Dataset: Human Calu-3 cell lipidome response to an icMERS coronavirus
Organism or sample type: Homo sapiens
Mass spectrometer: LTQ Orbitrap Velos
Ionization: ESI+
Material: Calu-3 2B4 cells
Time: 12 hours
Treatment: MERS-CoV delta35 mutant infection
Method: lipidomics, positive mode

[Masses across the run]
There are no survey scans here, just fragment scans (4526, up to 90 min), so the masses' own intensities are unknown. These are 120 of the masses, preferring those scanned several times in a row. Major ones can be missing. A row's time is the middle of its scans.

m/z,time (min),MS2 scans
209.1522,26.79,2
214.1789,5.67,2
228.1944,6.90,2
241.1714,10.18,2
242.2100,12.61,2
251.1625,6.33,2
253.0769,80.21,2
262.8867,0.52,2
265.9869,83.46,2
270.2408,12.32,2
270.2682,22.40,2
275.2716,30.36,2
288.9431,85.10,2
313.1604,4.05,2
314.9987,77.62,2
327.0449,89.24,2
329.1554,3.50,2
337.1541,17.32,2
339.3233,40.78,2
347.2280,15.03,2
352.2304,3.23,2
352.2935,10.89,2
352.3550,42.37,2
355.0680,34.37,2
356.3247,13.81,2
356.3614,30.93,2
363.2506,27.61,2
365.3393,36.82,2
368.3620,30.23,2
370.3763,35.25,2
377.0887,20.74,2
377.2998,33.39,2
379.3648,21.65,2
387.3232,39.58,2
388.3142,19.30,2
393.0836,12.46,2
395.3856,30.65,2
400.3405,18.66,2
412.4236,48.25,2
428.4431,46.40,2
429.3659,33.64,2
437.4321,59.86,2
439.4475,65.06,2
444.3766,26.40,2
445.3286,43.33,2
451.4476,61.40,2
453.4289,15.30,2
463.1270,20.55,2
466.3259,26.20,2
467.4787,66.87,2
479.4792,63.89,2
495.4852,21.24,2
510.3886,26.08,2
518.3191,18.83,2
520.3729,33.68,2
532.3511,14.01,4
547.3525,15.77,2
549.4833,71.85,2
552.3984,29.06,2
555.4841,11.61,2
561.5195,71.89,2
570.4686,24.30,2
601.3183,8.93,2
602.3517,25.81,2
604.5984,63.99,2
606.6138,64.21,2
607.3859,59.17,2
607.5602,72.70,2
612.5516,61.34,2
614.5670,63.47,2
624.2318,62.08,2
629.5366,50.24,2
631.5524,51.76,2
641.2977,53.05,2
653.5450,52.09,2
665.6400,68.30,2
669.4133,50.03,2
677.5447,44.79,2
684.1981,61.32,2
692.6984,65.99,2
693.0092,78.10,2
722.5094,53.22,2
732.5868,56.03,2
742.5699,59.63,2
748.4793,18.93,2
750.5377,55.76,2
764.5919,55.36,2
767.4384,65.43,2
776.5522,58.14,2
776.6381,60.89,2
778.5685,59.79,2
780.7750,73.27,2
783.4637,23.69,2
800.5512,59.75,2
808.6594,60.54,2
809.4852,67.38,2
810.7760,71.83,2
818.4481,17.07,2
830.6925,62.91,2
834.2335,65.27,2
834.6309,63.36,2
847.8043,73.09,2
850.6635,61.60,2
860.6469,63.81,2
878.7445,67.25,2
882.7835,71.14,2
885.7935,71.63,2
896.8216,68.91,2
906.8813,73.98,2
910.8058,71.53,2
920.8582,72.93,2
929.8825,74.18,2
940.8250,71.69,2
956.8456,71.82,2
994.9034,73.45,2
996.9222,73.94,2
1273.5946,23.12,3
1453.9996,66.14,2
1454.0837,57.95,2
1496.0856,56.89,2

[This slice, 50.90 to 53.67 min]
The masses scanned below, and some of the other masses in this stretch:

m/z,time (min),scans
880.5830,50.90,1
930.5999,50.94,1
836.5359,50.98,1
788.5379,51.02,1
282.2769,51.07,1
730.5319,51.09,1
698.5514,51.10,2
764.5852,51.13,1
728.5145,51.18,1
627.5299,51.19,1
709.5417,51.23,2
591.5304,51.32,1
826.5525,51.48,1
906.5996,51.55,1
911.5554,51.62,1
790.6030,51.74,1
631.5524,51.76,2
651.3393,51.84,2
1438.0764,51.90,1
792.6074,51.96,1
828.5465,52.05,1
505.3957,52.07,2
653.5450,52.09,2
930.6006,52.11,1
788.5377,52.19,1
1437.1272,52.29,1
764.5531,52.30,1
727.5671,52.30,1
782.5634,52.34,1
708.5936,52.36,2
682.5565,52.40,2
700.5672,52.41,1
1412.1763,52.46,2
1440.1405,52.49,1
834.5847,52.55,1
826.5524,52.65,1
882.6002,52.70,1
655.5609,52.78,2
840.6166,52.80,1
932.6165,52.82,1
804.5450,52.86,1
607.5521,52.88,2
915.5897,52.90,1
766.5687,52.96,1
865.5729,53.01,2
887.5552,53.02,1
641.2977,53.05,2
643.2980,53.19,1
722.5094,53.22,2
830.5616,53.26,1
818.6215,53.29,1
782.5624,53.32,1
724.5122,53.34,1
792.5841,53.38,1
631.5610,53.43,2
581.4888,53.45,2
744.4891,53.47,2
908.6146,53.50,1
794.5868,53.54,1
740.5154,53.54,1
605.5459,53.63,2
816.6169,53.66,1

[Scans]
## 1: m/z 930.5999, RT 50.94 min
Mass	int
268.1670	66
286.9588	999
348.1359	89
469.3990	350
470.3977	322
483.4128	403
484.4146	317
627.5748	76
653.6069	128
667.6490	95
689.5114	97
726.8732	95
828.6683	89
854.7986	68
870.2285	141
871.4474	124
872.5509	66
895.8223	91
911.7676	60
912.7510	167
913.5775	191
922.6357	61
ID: Ion formula probably C49H89NO13P+.
Peak assignments:
913.5775: C49H86O13P+ loss of NH3
653.6069: C41H81O5+
484.4146: C32H54NO2+
470.3977: C31H52NO2+
268.1670: C11H27NO4P+

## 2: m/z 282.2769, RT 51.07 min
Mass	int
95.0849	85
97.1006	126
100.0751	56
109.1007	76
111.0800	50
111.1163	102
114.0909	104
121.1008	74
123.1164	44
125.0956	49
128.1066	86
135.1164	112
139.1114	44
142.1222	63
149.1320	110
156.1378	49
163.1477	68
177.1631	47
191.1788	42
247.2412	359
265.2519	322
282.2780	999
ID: Tentatively the lipid FA 18:1 amide (C18H35NO, [M+H]+).
Peak assignments:
282.2780: C18H36NO+ precursor
265.2519: C18H33O+ loss of NH3
247.2412: C18H31+ loss of H2O + NH3
156.1378: C9H18NO+
149.1320: C11H17+
142.1222: C8H16NO+
139.1114: C9H15O+
135.1164: C10H15+
128.1066: C7H14NO+
125.0956: C8H13O+
123.1164: C9H15+
121.1008: C9H13+
114.0909: C6H12NO+
111.1163: C8H15+
111.0800: C7H11O+
109.1007: C8H13+
100.0751: C5H10NO+
97.1006: C7H13+
95.0849: C7H11+

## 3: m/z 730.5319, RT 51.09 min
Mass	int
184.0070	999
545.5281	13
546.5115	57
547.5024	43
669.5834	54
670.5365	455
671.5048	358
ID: Ion formula probably C40H77NO8P+. This scan alone may not settle the call.

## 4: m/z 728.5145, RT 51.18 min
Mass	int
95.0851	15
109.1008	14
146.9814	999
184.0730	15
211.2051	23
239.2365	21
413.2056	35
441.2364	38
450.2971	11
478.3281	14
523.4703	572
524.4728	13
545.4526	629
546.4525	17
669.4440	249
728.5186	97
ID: C38H76NNaO8P+; most likely C38H76NO8P as [M+Na]+. No structure assigned. Class: Glycerophospholipids.
Peak assignments:
728.5186: C38H76NNaO8P+ precursor
669.4440: C35H67NaO8P+ loss of C3H9N
523.4703: C33H63O4+
146.9814: C2H5NaO4P+

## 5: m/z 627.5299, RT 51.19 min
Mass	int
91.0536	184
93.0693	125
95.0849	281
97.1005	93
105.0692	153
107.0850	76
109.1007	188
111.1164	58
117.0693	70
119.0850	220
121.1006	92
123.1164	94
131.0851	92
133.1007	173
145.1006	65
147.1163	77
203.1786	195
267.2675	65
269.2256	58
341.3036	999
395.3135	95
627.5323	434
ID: Ion formula probably C41H71O4+.
Peak assignments:
627.5323: C41H71O4+ precursor
395.3135: C24H43O4+
341.3036: C21H41O3+
269.2256: C20H29+
267.2675: C18H35O+
203.1786: C15H23+
147.1163: C11H15+
145.1006: C11H13+
133.1007: C10H13+
131.0851: C10H11+
123.1164: C9H15+
121.1006: C9H13+
119.0850: C9H11+
117.0693: C9H9+
111.1164: C8H15+
109.1007: C8H13+
107.0850: C8H11+
105.0692: C8H9+
97.1005: C7H13+
95.0849: C7H11+
93.0693: C7H9+
91.0536: C7H7+

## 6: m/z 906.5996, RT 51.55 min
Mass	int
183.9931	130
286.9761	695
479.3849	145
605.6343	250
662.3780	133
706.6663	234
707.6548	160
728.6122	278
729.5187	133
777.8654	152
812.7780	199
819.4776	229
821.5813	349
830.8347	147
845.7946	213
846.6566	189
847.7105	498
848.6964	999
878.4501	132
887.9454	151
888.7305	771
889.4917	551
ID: Ion formula probably C47H89NO13P+. This scan alone may not settle the call.

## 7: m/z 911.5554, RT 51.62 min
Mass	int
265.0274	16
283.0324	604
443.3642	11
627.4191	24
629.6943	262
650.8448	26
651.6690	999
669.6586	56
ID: Ion formula probably C47H85NaO13P+. This scan alone may not settle the call. Some main peaks are unassigned, so the spectrum may be mixed.

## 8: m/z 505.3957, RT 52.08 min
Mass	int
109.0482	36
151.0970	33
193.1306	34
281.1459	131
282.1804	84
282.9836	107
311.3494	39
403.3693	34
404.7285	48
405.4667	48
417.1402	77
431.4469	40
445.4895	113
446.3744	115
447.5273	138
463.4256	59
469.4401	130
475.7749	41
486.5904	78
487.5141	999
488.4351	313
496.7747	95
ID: Ion formula probably C30H53N2O4+. This scan alone may not settle the call.

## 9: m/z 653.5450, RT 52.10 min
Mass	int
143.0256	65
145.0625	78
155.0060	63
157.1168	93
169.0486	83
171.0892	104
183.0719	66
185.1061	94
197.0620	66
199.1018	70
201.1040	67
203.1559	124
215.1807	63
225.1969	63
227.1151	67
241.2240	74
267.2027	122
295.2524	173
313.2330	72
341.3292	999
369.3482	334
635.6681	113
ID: The ion is C43H73O4+. This scan alone may not settle the call. Some main peaks are unassigned, so the spectrum may be mixed.

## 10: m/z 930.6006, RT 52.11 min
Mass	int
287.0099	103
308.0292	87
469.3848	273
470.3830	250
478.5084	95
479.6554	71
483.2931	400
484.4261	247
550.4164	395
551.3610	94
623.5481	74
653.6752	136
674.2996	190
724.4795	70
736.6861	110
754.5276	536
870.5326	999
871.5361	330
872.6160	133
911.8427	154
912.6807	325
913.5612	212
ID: Ion formula probably C49H89NO13P+. This scan alone may not settle the call.

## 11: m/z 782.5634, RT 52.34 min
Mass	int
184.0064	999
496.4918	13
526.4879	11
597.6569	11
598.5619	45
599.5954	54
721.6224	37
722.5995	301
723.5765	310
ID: Ion formula probably C44H81NO8P+.

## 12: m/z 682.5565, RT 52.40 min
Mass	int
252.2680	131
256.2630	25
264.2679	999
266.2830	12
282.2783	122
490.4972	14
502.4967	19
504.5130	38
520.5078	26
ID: Probably HexCer 34:1;O2, C40H77NO8, as [M+H-H2O]+.
Peak assignments:
282.2783: C18H36NO+
264.2679: C18H34N+
252.2680: C17H34N+

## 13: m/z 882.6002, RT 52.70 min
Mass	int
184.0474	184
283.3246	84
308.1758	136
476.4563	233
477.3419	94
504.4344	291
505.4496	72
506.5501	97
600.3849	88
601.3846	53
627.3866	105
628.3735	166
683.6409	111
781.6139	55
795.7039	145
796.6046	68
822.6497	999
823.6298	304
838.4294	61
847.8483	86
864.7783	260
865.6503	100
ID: Ion formula probably C45H89NO13P+. Another ion of the same compound would help confirm this. Some main peaks are unassigned, so the spectrum may be mixed.

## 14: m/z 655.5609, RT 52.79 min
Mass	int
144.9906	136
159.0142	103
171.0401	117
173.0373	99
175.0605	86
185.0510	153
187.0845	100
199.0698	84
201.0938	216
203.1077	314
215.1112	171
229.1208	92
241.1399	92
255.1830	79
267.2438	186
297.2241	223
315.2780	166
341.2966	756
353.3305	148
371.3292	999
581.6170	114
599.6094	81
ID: The ion is C43H75O4+. This scan alone may not settle the call.

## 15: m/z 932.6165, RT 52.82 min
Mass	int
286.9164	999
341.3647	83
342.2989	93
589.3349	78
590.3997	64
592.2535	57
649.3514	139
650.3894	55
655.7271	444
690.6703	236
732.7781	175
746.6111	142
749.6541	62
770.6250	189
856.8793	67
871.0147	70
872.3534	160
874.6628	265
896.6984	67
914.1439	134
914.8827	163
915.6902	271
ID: Ion formula probably C49H91NO13P+. This scan alone may not settle the call. Some main peaks are unassigned, so the spectrum may be mixed.

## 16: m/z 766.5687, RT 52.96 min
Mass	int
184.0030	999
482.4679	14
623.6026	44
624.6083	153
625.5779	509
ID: Probably PC 36:3, C44H82NO8P, as [M+H-H2O]+.
Peak assignments:
625.5779: C42H75NO2+•

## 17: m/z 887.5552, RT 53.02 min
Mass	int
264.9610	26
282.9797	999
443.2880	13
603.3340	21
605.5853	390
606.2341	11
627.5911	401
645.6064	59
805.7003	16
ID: Ion formula probably C45H85NaO13P+. This scan alone may not settle the call.

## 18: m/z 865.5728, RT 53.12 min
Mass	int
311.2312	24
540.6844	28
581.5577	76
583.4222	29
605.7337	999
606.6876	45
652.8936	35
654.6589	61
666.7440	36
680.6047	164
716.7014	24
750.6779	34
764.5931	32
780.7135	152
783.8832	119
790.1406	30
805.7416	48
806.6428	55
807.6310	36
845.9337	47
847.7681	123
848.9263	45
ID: Ion formula probably C45H86O13P+. Another ion of the same compound would help confirm this. Some main peaks are unassigned, so the spectrum may be mixed.

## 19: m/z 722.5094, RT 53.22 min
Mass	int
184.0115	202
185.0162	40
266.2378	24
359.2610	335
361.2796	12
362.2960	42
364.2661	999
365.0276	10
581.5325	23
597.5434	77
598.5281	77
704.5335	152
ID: The ion is C41H73NO7P+. This scan alone may not settle the call.

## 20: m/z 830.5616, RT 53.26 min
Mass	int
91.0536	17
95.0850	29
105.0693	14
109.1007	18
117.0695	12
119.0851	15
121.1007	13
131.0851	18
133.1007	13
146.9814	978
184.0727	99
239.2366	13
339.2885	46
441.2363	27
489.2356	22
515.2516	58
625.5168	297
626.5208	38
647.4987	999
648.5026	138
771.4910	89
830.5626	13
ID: C46H82NNaO8P+; most likely C46H82NO8P as [M+Na]+. No structure assigned. Class: Glycerophospholipids.
Peak assignments:
830.5626: C46H82NNaO8P+ precursor
771.4910: C43H73NaO8P+ loss of C3H9N
515.2516: C27H41NaO6P+
339.2885: C21H39O3+
146.9814: C2H5NaO4P+

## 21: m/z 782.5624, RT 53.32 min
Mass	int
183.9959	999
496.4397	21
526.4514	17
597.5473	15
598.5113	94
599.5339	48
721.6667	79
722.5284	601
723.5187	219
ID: Ion formula probably C44H81NO8P+.

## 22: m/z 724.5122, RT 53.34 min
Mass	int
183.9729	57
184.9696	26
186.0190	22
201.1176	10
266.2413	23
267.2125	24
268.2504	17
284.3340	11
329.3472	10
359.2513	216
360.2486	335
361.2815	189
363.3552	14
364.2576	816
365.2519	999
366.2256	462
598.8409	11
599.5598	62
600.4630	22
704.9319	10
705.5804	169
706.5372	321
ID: Ion formula probably C41H73NO7P+. What was isolated is the M+2 isotope of that ion.

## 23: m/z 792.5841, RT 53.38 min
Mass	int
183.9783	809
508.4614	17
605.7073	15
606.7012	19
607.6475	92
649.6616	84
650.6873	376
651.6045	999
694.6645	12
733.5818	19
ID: Probably PC 38:4, C46H84NO8P, as [M+H-H2O]+.
Peak assignments:
651.6045: C45H79O2+

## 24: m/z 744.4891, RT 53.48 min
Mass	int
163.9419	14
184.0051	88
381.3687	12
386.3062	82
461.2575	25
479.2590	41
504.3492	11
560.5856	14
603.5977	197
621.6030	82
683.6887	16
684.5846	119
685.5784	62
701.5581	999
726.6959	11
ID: The ion is C41H72NNaO7P+. This scan alone may not settle the call. Some main peaks are unassigned, so the spectrum may be mixed.

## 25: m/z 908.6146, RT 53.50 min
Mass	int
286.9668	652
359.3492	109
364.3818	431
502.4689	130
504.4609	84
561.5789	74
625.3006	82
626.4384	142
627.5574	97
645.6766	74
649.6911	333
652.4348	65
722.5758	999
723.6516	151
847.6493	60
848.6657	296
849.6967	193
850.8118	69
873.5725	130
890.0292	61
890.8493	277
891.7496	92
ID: Ion formula probably C47H91NO13P+. This scan alone may not settle the call.

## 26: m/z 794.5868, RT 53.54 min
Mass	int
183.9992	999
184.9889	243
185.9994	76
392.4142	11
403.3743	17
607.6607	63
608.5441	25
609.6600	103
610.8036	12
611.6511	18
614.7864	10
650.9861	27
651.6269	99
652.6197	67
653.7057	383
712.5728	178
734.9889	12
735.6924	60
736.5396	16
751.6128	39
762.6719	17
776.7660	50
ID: Ion formula probably C42H85NO10P+. This scan alone may not settle the call.
Peak assignments:
652.6197: C41H82NO4+
183.9992: C3H7NO6P+

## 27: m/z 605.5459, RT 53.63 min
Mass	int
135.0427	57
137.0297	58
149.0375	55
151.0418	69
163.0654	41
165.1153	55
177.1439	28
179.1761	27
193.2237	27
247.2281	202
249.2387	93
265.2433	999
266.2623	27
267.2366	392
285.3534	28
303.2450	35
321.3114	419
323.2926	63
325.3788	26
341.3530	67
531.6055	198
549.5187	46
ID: The ion is C39H73O4+. This scan alone may not settle the call.

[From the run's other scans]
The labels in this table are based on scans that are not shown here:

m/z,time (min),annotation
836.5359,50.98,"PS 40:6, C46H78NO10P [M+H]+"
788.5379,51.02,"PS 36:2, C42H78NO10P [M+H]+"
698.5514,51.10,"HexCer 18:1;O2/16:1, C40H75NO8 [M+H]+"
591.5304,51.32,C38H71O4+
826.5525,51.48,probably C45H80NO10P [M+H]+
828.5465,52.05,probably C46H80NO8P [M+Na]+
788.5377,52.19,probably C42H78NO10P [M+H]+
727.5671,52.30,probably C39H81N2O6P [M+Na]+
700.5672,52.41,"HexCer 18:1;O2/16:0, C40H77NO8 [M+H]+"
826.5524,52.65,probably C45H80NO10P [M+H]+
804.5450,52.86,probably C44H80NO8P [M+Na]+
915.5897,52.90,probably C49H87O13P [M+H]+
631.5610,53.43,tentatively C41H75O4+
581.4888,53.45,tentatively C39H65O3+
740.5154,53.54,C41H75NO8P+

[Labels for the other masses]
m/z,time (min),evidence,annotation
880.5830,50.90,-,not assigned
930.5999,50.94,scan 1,tentatively C49H89NO13P+
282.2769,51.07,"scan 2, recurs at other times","tentatively FA 18:1 amide, C18H35NO [M+H]+, usually a lab contaminant (perhaps background, or a peak's tail)"
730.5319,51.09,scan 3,tentatively C40H77NO8P+
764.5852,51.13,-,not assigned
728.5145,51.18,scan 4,probably C38H76NO8P [M+Na]+
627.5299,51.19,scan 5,tentatively C41H71O4+
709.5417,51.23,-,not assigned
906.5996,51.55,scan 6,tentatively C47H89NO13P+
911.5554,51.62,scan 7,tentatively C47H85NaO13P+ (the spectrum may be mixed)
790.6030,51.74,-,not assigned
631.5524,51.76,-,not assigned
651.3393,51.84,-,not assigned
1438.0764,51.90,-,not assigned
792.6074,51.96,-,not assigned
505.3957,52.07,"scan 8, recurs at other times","tentatively C30H53N2O4+ (perhaps background, or a peak's tail)"
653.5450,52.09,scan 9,probably C43H73O4+ (the spectrum may be mixed)
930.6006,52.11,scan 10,tentatively C49H89NO13P+
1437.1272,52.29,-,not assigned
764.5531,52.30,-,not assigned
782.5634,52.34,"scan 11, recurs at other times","tentatively C44H81NO8P+ (perhaps background, or a peak's tail)"
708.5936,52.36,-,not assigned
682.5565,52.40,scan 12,"likely HexCer 34:1;O2, C40H77NO8 [M+H-H2O]+"
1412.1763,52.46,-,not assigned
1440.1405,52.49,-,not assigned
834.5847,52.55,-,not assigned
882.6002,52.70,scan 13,tentatively C45H89NO13P+ (the spectrum may be mixed)
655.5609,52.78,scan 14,probably C43H75O4+
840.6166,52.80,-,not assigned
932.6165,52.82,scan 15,tentatively C49H91NO13P+ (the spectrum may be mixed)
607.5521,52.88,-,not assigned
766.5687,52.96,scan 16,"likely PC 36:3, C44H82NO8P [M+H-H2O]+"
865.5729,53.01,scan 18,tentatively C45H86O13P+ (the spectrum may be mixed)
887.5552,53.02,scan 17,tentatively C45H85NaO13P+
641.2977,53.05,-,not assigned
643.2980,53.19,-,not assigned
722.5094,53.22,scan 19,probably C41H73NO7P+
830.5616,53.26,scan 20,probably C46H82NO8P [M+Na]+
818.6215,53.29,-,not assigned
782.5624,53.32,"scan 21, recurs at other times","tentatively C44H81NO8P+ (perhaps background, or a peak's tail)"
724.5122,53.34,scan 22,perhaps an isotope peak of C41H73NO7P+
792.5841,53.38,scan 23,"likely PC 38:4, C46H84NO8P [M+H-H2O]+"
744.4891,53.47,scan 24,probably C41H72NNaO7P+ (the spectrum may be mixed)
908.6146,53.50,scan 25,tentatively C47H91NO13P+
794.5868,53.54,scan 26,tentatively C42H85NO10P+
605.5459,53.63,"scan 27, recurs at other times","probably C39H73O4+ (perhaps background, or a peak's tail)"
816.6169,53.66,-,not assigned